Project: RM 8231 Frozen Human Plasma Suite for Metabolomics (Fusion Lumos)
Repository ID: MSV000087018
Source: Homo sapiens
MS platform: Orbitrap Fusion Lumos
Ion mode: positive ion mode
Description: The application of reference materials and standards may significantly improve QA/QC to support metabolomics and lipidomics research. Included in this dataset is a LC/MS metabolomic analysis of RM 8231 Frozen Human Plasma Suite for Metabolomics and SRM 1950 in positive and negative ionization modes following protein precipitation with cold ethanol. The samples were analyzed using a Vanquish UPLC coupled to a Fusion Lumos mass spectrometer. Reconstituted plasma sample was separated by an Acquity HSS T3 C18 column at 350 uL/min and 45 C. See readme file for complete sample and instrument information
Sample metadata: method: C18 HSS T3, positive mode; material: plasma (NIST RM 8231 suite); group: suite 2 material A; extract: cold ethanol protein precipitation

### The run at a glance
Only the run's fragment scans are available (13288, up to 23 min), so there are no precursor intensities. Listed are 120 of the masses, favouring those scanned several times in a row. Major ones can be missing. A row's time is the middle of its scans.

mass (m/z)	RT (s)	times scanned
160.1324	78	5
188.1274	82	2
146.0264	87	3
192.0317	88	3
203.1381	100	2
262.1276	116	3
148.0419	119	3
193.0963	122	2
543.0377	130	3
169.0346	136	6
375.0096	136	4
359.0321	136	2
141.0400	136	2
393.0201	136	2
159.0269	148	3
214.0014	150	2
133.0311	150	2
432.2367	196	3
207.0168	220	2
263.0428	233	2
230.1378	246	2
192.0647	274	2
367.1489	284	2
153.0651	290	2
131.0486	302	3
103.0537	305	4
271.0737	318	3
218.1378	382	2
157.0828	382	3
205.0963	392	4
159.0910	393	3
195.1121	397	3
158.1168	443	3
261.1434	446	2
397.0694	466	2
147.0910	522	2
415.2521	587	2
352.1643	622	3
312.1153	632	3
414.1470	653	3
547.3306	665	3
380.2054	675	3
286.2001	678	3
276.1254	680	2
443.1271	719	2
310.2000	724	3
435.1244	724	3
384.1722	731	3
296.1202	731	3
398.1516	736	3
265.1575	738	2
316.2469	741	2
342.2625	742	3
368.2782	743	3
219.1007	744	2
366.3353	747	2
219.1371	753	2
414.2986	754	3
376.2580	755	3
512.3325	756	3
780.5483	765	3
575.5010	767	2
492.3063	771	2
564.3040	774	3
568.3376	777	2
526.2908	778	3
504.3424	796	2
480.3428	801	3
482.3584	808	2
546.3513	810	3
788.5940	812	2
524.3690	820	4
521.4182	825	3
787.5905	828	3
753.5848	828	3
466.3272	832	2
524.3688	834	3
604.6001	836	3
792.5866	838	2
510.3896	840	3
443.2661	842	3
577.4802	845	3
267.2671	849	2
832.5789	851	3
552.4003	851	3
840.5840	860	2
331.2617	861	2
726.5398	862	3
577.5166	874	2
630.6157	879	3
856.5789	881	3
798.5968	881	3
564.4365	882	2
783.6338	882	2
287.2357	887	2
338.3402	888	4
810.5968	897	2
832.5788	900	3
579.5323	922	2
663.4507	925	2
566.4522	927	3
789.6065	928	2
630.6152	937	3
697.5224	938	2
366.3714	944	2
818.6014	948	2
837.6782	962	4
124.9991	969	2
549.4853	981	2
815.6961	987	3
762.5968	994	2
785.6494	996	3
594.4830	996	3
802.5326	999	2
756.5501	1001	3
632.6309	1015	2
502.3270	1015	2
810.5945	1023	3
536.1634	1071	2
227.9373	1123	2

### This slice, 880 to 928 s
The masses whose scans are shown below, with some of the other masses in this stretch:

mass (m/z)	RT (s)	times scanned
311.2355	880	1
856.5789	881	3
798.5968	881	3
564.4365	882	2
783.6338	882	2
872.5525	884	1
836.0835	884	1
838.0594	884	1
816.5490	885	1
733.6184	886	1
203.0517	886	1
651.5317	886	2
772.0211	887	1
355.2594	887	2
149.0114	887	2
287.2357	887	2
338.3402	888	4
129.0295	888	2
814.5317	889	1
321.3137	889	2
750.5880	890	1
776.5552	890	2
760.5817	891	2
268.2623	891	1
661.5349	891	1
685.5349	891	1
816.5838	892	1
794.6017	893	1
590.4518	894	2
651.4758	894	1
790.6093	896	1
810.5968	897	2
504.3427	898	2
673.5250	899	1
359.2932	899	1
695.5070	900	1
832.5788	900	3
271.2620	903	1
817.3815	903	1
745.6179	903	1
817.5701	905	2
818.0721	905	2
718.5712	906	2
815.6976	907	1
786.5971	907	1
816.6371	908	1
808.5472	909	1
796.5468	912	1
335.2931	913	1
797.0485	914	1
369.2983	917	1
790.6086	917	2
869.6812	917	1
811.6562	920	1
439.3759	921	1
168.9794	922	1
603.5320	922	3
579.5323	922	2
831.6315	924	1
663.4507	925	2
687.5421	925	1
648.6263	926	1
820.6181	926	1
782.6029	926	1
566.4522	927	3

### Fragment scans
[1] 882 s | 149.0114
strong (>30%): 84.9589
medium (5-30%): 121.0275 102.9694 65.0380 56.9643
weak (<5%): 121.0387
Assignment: Reads as calcium adduct ion (CaC3H9O4+). A better scan would help confirm this. (p = 0.94)

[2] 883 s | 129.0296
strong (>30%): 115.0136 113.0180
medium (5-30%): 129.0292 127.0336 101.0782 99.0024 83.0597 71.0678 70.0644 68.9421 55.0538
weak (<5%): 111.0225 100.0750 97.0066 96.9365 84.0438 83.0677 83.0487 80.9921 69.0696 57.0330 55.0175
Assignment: Reads as magnesium adduct ion (MgC6H5N2+). (p = 0.91)

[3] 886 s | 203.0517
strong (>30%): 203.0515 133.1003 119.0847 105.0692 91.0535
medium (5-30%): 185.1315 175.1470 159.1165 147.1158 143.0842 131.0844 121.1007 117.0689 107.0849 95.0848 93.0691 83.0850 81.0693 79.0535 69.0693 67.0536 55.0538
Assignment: Best ion formula, uncertain: C6H12NaO6+. The call may need more than this one scan. Much of the strong signal is not assigned to this ion.

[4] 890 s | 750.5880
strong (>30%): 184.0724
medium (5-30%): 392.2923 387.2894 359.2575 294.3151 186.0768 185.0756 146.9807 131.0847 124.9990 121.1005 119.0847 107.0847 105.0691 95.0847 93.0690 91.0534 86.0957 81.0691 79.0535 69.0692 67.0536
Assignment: Low-mass fragments fit 131.0847 C10H11+, 121.1005 C9H13+, 119.0847 C9H11+, 107.0847 C8H11+, 105.0691 C8H9+, 95.0847 C7H11+, 93.0690 C7H9+, 91.0534 C7H7+, 86.0957 C5H12N+, 81.0691 C6H9+, 79.0535 C6H7+, 69.0692 C5H9+, 67.0536 C5H7+. No confident formula. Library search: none.

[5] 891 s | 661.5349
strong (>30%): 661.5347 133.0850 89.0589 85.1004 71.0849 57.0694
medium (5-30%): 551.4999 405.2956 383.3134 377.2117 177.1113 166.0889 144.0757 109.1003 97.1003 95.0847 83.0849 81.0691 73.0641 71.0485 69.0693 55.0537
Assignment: Best ion formula, uncertain: C39H74NaO6+. The call may need more than this one scan. (p = 0.69).
Assigned peaks: 661.5347 precursor | 551.4999 C35H67O4+ | 405.2956 C23H42NaO4+ | 383.3134 C23H43O4+ | 109.1003 C8H13+ | 97.1003 C7H13+ | 95.0847 C7H11+ | 85.1004 C6H13+ | 83.0849 C6H11+ | 81.0691 C6H9+ | 73.0641 C4H9O+ | 71.0849 C5H11+ | 71.0485 C4H7O+ | 69.0693 C5H9+ | 57.0694 C4H9+ | 55.0537 C4H7+

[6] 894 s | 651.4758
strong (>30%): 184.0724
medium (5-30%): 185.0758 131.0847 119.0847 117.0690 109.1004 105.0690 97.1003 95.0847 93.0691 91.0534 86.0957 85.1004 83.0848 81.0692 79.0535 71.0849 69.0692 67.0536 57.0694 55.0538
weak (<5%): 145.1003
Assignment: Low-mass fragments fit 131.0847 C10H11+, 119.0847 C9H11+, 117.0690 C9H9+, 109.1004 C8H13+, 105.0690 C8H9+, 97.1003 C7H13+, 95.0847 C7H11+, 93.0691 C7H9+, 91.0534 C7H7+, 86.0957 C5H12N+, 85.1004 C6H13+, 83.0848 C6H11+, 81.0692 C6H9+, 79.0535 C6H7+, 71.0849 C5H11+, 69.0692 C5H9+, 67.0536 C5H7+, 57.0694 C4H9+, 55.0538 C4H7+. No confident formula. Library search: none.

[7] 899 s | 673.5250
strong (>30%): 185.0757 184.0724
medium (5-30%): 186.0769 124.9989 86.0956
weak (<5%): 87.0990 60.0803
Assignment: Level 3: SM 32:2;O2 | C37H73N2O6P | [M+H]+.
Assigned peaks: 184.0724 C5H15NO4P+ | 124.9989 C2H6O4P+ | 86.0956 C5H12N+

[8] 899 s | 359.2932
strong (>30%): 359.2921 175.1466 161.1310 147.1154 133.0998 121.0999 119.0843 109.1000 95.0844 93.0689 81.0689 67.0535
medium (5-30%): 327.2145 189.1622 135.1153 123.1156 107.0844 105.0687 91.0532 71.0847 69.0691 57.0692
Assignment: Composition C24H39O2+; not identified further. (p = 1.00). Likely class: Fatty Acyls.
Assigned peaks: 359.2921 precursor | 189.1622 C14H21+ | 175.1466 C13H19+ | 161.1310 C12H17+ | 147.1154 C11H15+ | 135.1153 C10H15+ | 133.0998 C10H13+ | 123.1156 C9H15+ | 121.0999 C9H13+ | 119.0843 C9H11+ | 109.1000 C8H13+ | 107.0844 C8H11+ | 105.0687 C8H9+ | 95.0844 C7H11+ | 93.0689 C7H9+ | 91.0532 C7H7+ | 81.0689 C6H9+ | 71.0847 C5H11+ | 69.0691 C5H9+ | 67.0535 C5H7+ | 57.0692 C4H9+

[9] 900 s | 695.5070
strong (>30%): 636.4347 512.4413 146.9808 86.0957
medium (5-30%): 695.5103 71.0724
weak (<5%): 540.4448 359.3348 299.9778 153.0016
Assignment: Elutes with scan 7, and together they fit one molecule, C37H73N2O6P, as [M+H]+ there and [M+Na]+ here. That would make the ion C37H73N2NaO6P+.
Assigned peaks: 695.5103 precursor | 146.9808 C2H5NaO4P+ | 86.0957 C5H12N+

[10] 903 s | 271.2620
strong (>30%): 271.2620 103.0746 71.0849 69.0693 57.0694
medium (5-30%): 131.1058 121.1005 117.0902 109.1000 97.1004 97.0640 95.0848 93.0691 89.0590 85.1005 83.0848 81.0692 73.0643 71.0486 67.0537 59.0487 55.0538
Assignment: Likely formula C17H34O2 ([M+H]+, ion C17H35O2+). (p = 0.98). Likely class: Fatty Acyls.
Chance of each structure for C17H34O2 [M+H]+: Methyl hexadecanoate, CCCCCCCCCCCCCCCC(=O)OC 0.38 | not listed 0.62
Assigned peaks: 271.2620 precursor | 131.1058 C7H15O2+ | 121.1005 C9H13+ | 117.0902 C6H13O2+ | 109.1000 C8H13+ | 103.0746 C5H11O2+ | 97.1004 C7H13+ | 97.0640 C6H9O+ | 95.0848 C7H11+ | 93.0691 C7H9+ | 85.1005 C6H13+ | 83.0848 C6H11+ | 81.0692 C6H9+ | 73.0643 C4H9O+ | 71.0849 C5H11+ | 71.0486 C4H7O+ | 69.0693 C5H9+ | 67.0537 C5H7+ | 59.0487 C3H7O+ | 57.0694 C4H9+ | 55.0538 C4H7+

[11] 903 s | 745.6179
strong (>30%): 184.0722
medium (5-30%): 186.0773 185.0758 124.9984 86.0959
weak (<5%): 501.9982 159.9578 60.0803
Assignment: [M+H]+ of SM 37:1;O2, C42H85N2O6P (rule-based lipid annotation).
Assigned peaks: 184.0722 C5H15NO4P+ | 124.9984 C2H6O4P+ | 86.0959 C5H12N+ | 60.0803 C3H10N+

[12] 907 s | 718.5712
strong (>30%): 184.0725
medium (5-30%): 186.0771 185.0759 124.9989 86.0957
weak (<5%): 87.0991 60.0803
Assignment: ether phosphatidylcholine; PC O-32:1; C40H80NO7P; [M+H]+. Only the total of carbons and double bonds is known.
Assigned peaks: 184.0725 C5H15NO4P+ | 124.9989 C2H6O4P+ | 86.0957 C5H12N+

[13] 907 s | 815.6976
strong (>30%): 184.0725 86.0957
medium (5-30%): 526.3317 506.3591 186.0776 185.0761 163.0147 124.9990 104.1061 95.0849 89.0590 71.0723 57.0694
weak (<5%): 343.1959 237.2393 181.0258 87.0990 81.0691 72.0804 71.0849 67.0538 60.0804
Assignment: SM 42:1;O2, C47H95N2O6P, [M+H]+; sphingomyelin by its class-specific fragments.
Assigned peaks: 343.1959 C13H32N2O6P+ | 184.0725 C5H15NO4P+ | 163.0147 C5H8O4P+ | 124.9990 C2H6O4P+ | 104.1061 C5H14NO+ | 95.0849 C7H11+ | 86.0957 C5H12N+ | 81.0691 C6H9+ | 72.0804 C4H10N+ | 71.0849 C5H11+ | 67.0538 C5H7+ | 60.0804 C3H10N+ | 57.0694 C4H9+

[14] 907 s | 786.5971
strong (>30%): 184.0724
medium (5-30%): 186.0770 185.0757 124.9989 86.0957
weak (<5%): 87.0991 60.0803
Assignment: Lipid: PC 36:2 (C44H84NO8P, [M+H]+).
Assigned peaks: 184.0724 C5H15NO4P+ | 124.9989 C2H6O4P+ | 86.0957 C5H12N+

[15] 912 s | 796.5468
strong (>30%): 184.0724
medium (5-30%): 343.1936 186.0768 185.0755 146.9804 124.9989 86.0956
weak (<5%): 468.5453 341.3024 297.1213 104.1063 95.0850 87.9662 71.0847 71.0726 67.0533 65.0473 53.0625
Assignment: Likely formula C44H78NO9P ([M+H]+, ion C44H79NO9P+). (p = 0.78). Likely class: Glycerophospholipids.
Assigned peaks: 184.0724 C5H15NO4P+ | 124.9989 C2H6O4P+ | 104.1063 C5H14NO+ | 95.0850 C7H11+ | 86.0956 C5H12N+

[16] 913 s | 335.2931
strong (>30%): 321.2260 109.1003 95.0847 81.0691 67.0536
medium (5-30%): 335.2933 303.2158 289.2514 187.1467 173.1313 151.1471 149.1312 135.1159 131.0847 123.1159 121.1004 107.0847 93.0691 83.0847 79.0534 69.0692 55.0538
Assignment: Composition C22H39O2+; not identified further. (p = 1.00).
Assigned peaks: 335.2933 precursor | 289.2514 C20H33O+ | 173.1313 C13H17+ | 151.1471 C11H19+ | 149.1312 C11H17+ | 135.1159 C10H15+ | 131.0847 C10H11+ | 123.1159 C9H15+ | 121.1004 C9H13+ | 109.1003 C8H13+ | 107.0847 C8H11+ | 95.0847 C7H11+ | 93.0691 C7H9+ | 83.0847 C6H11+ | 81.0691 C6H9+ | 79.0534 C6H7+ | 69.0692 C5H9+ | 67.0536 C5H7+ | 55.0538 C4H7+

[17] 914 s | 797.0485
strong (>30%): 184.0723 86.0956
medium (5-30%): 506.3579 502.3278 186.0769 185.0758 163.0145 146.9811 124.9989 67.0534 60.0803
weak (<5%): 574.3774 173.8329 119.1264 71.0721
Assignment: Low-mass fragments fit 86.0956 C5H12N+, 67.0534 C5H7+, 60.0803 C3H10N+. No confident formula. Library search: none.

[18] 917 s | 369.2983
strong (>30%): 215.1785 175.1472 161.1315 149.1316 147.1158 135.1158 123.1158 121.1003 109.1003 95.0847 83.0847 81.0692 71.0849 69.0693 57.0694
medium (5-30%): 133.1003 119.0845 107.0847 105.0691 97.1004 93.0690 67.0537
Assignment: Composition C22H41O4+; not identified further. (p = 0.95).
Assigned peaks: 175.1472 C13H19+ | 161.1315 C12H17+ | 149.1316 C11H17+ | 147.1158 C11H15+ | 135.1158 C10H15+ | 133.1003 C10H13+ | 123.1158 C9H15+ | 121.1003 C9H13+ | 119.0845 C9H11+ | 109.1003 C8H13+ | 107.0847 C8H11+ | 105.0691 C8H9+ | 97.1004 C7H13+ | 95.0847 C7H11+ | 93.0690 C7H9+ | 83.0847 C6H11+ | 81.0692 C6H9+ | 71.0849 C5H11+ | 69.0693 C5H9+ | 67.0537 C5H7+ | 57.0694 C4H9+

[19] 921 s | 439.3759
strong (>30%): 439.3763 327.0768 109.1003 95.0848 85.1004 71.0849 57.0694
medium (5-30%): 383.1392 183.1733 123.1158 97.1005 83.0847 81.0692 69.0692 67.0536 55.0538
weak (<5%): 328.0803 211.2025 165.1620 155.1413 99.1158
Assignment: Likely formula C27H52O5 ([M+H-H2O]+, ion C27H51O4+). (p = 0.92).
Assigned peaks: 439.3763 precursor | 183.1733 C12H23O+ | 155.1413 C10H19O+ | 123.1158 C9H15+ | 109.1003 C8H13+ | 97.1005 C7H13+ | 95.0848 C7H11+ | 85.1004 C6H13+ | 83.0847 C6H11+ | 81.0692 C6H9+ | 71.0849 C5H11+ | 69.0692 C5H9+ | 67.0536 C5H7+ | 57.0694 C4H9+ | 55.0538 C4H7+

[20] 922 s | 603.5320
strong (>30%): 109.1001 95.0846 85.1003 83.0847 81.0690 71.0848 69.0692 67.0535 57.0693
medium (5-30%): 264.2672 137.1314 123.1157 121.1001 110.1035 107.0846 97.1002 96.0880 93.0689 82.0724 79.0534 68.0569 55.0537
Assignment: Composition C39H71O4+; not identified further. (p = 0.93). Likely class: Glycerolipids.
Assigned peaks: 137.1314 C10H17+ | 123.1157 C9H15+ | 121.1001 C9H13+ | 109.1001 C8H13+ | 107.0846 C8H11+ | 97.1002 C7H13+ | 95.0846 C7H11+ | 93.0689 C7H9+ | 85.1003 C6H13+ | 83.0847 C6H11+ | 81.0690 C6H9+ | 79.0534 C6H7+ | 71.0848 C5H11+ | 69.0692 C5H9+ | 67.0535 C5H7+ | 57.0693 C4H9+ | 55.0537 C4H7+

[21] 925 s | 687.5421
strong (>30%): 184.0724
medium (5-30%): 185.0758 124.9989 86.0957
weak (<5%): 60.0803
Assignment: SM 33:2;O2, C38H75N2O6P, [M+H]+; sphingomyelin by its class-specific fragments.
Assigned peaks: 184.0724 C5H15NO4P+ | 124.9989 C2H6O4P+ | 86.0957 C5H12N+

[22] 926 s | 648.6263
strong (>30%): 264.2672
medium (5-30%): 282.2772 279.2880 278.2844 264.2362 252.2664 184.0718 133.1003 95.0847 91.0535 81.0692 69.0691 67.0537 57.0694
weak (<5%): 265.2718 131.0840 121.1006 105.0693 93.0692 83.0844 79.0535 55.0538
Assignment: Cer 18:1;O2/24:1, C42H81NO3, [M+H]+; ceramide by its class-specific fragments.
Assigned peaks: 282.2772 C18H36NO+ | 264.2672 C18H34N+ | 252.2664 C17H34N+ | 133.1003 C10H13+ | 131.0840 C10H11+ | 121.1006 C9H13+ | 105.0693 C8H9+ | 95.0847 C7H11+ | 93.0692 C7H9+ | 91.0535 C7H7+ | 81.0692 C6H9+ | 79.0535 C6H7+ | 69.0691 C5H9+ | 67.0537 C5H7+ | 57.0694 C4H9+

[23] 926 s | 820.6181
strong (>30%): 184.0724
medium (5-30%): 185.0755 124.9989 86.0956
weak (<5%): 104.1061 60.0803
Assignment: Lipid: PC O-40:6 (C48H86NO7P, [M+H]+). Sum composition; the individual chains are not resolved.
Assigned peaks: 184.0724 C5H15NO4P+ | 124.9989 C2H6O4P+ | 86.0956 C5H12N+

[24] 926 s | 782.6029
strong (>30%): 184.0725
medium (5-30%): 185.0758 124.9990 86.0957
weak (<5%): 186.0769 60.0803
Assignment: Best ion formula, uncertain: C45H85NO7P+. (p = 0.85).
Assigned peaks: 184.0725 C5H15NO4P+ | 124.9990 C2H6O4P+ | 86.0957 C5H12N+

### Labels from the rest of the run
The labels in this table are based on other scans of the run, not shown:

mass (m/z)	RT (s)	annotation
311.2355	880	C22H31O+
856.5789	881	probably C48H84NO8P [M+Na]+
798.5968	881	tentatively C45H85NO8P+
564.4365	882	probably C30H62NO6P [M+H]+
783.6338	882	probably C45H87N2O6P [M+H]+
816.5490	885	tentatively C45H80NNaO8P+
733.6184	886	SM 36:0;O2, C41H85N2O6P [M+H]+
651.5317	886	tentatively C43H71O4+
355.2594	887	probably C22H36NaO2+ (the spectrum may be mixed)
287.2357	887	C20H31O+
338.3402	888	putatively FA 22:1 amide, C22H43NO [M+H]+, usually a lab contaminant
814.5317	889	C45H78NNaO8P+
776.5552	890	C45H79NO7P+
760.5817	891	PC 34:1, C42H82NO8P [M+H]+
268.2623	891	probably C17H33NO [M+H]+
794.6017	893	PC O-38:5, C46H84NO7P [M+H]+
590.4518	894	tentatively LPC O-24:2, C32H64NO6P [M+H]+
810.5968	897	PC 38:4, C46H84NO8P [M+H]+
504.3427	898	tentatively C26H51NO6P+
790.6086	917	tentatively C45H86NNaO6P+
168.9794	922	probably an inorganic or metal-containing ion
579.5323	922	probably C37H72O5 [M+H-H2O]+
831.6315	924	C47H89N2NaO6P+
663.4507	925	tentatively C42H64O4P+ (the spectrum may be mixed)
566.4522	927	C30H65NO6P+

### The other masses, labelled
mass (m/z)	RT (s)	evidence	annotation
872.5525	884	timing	probably [M+K]+ of the molecule that gives 856.5789 (C48H84NO8P)
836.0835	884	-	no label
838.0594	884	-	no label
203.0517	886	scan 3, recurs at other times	tentatively C6H12NaO6+ (the spectrum may be mixed) (perhaps background, or a peak's tail)
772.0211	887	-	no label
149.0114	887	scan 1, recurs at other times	probably a calcium adduct ion (perhaps background, or a peak's tail)
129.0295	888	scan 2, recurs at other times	probably a magnesium adduct ion (perhaps background, or a peak's tail)
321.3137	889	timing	probably [M+H-NH3]+ of the molecule that gives 338.3402 (putatively FA 22:1 amide), usually a lab contaminant
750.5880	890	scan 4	no label
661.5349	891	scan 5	tentatively C39H74NaO6+
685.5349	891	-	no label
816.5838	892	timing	probably [M+Na]+ of the molecule that gives 794.6017 (PC O-38:5)
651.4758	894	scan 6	no label
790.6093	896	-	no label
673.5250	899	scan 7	SM 32:2;O2, C37H73N2O6P [M+H]+
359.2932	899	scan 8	C24H39O2+
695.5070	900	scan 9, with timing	probably [M+Na]+ of the molecule that gives 673.5250 (SM 32:2;O2)
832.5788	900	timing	probably [M+Na]+ of the molecule that gives 810.5968 (PC 38:4)
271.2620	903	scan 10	probably C17H34O2 [M+H]+
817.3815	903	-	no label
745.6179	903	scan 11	SM 37:1;O2, C42H85N2O6P [M+H]+
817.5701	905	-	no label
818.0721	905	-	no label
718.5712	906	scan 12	PC O-32:1, C40H80NO7P [M+H]+
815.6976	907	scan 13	SM 42:1;O2, C47H95N2O6P [M+H]+
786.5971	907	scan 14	PC 36:2, C44H84NO8P [M+H]+
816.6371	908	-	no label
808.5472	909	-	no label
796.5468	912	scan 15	probably C44H78NO9P [M+H]+
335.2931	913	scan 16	C22H39O2+
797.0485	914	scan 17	no label
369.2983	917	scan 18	C22H41O4+
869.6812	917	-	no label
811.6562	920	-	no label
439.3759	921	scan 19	probably C27H52O5 [M+H-H2O]+
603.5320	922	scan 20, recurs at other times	C39H71O4+ (perhaps background, or a peak's tail)
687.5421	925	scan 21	SM 33:2;O2, C38H75N2O6P [M+H]+
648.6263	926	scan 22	Cer 18:1;O2/24:1, C42H81NO3 [M+H]+
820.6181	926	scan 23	PC O-40:6, C48H86NO7P [M+H]+
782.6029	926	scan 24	tentatively C45H85NO7P+

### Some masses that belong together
- At 881 s, 2 masses probably come from one molecule, C48H84NO8P: 856.5789 [M+Na]+ and 872.5525 [M+K]+.
- At 888 s, 2 masses probably come from one molecule, putatively FA 22:1 amide (C22H43NO), usually a lab contaminant: 338.3402 [M+H]+ and 321.3137 [M+H-NH3]+.
- At 893 s, 2 masses probably come from one molecule, PC O-38:5 (C46H84NO7P): 794.6017 [M+H]+ and 816.5838 [M+Na]+.
- At 897 s, 2 masses probably come from one molecule, PC 38:4 (C46H84NO8P): 810.5968 [M+H]+ and 832.5788 [M+Na]+.
- At 899 s, 2 masses probably come from one molecule, SM 32:2;O2 (C37H73N2O6P): 673.5250 [M+H]+ and 695.5070 [M+Na]+.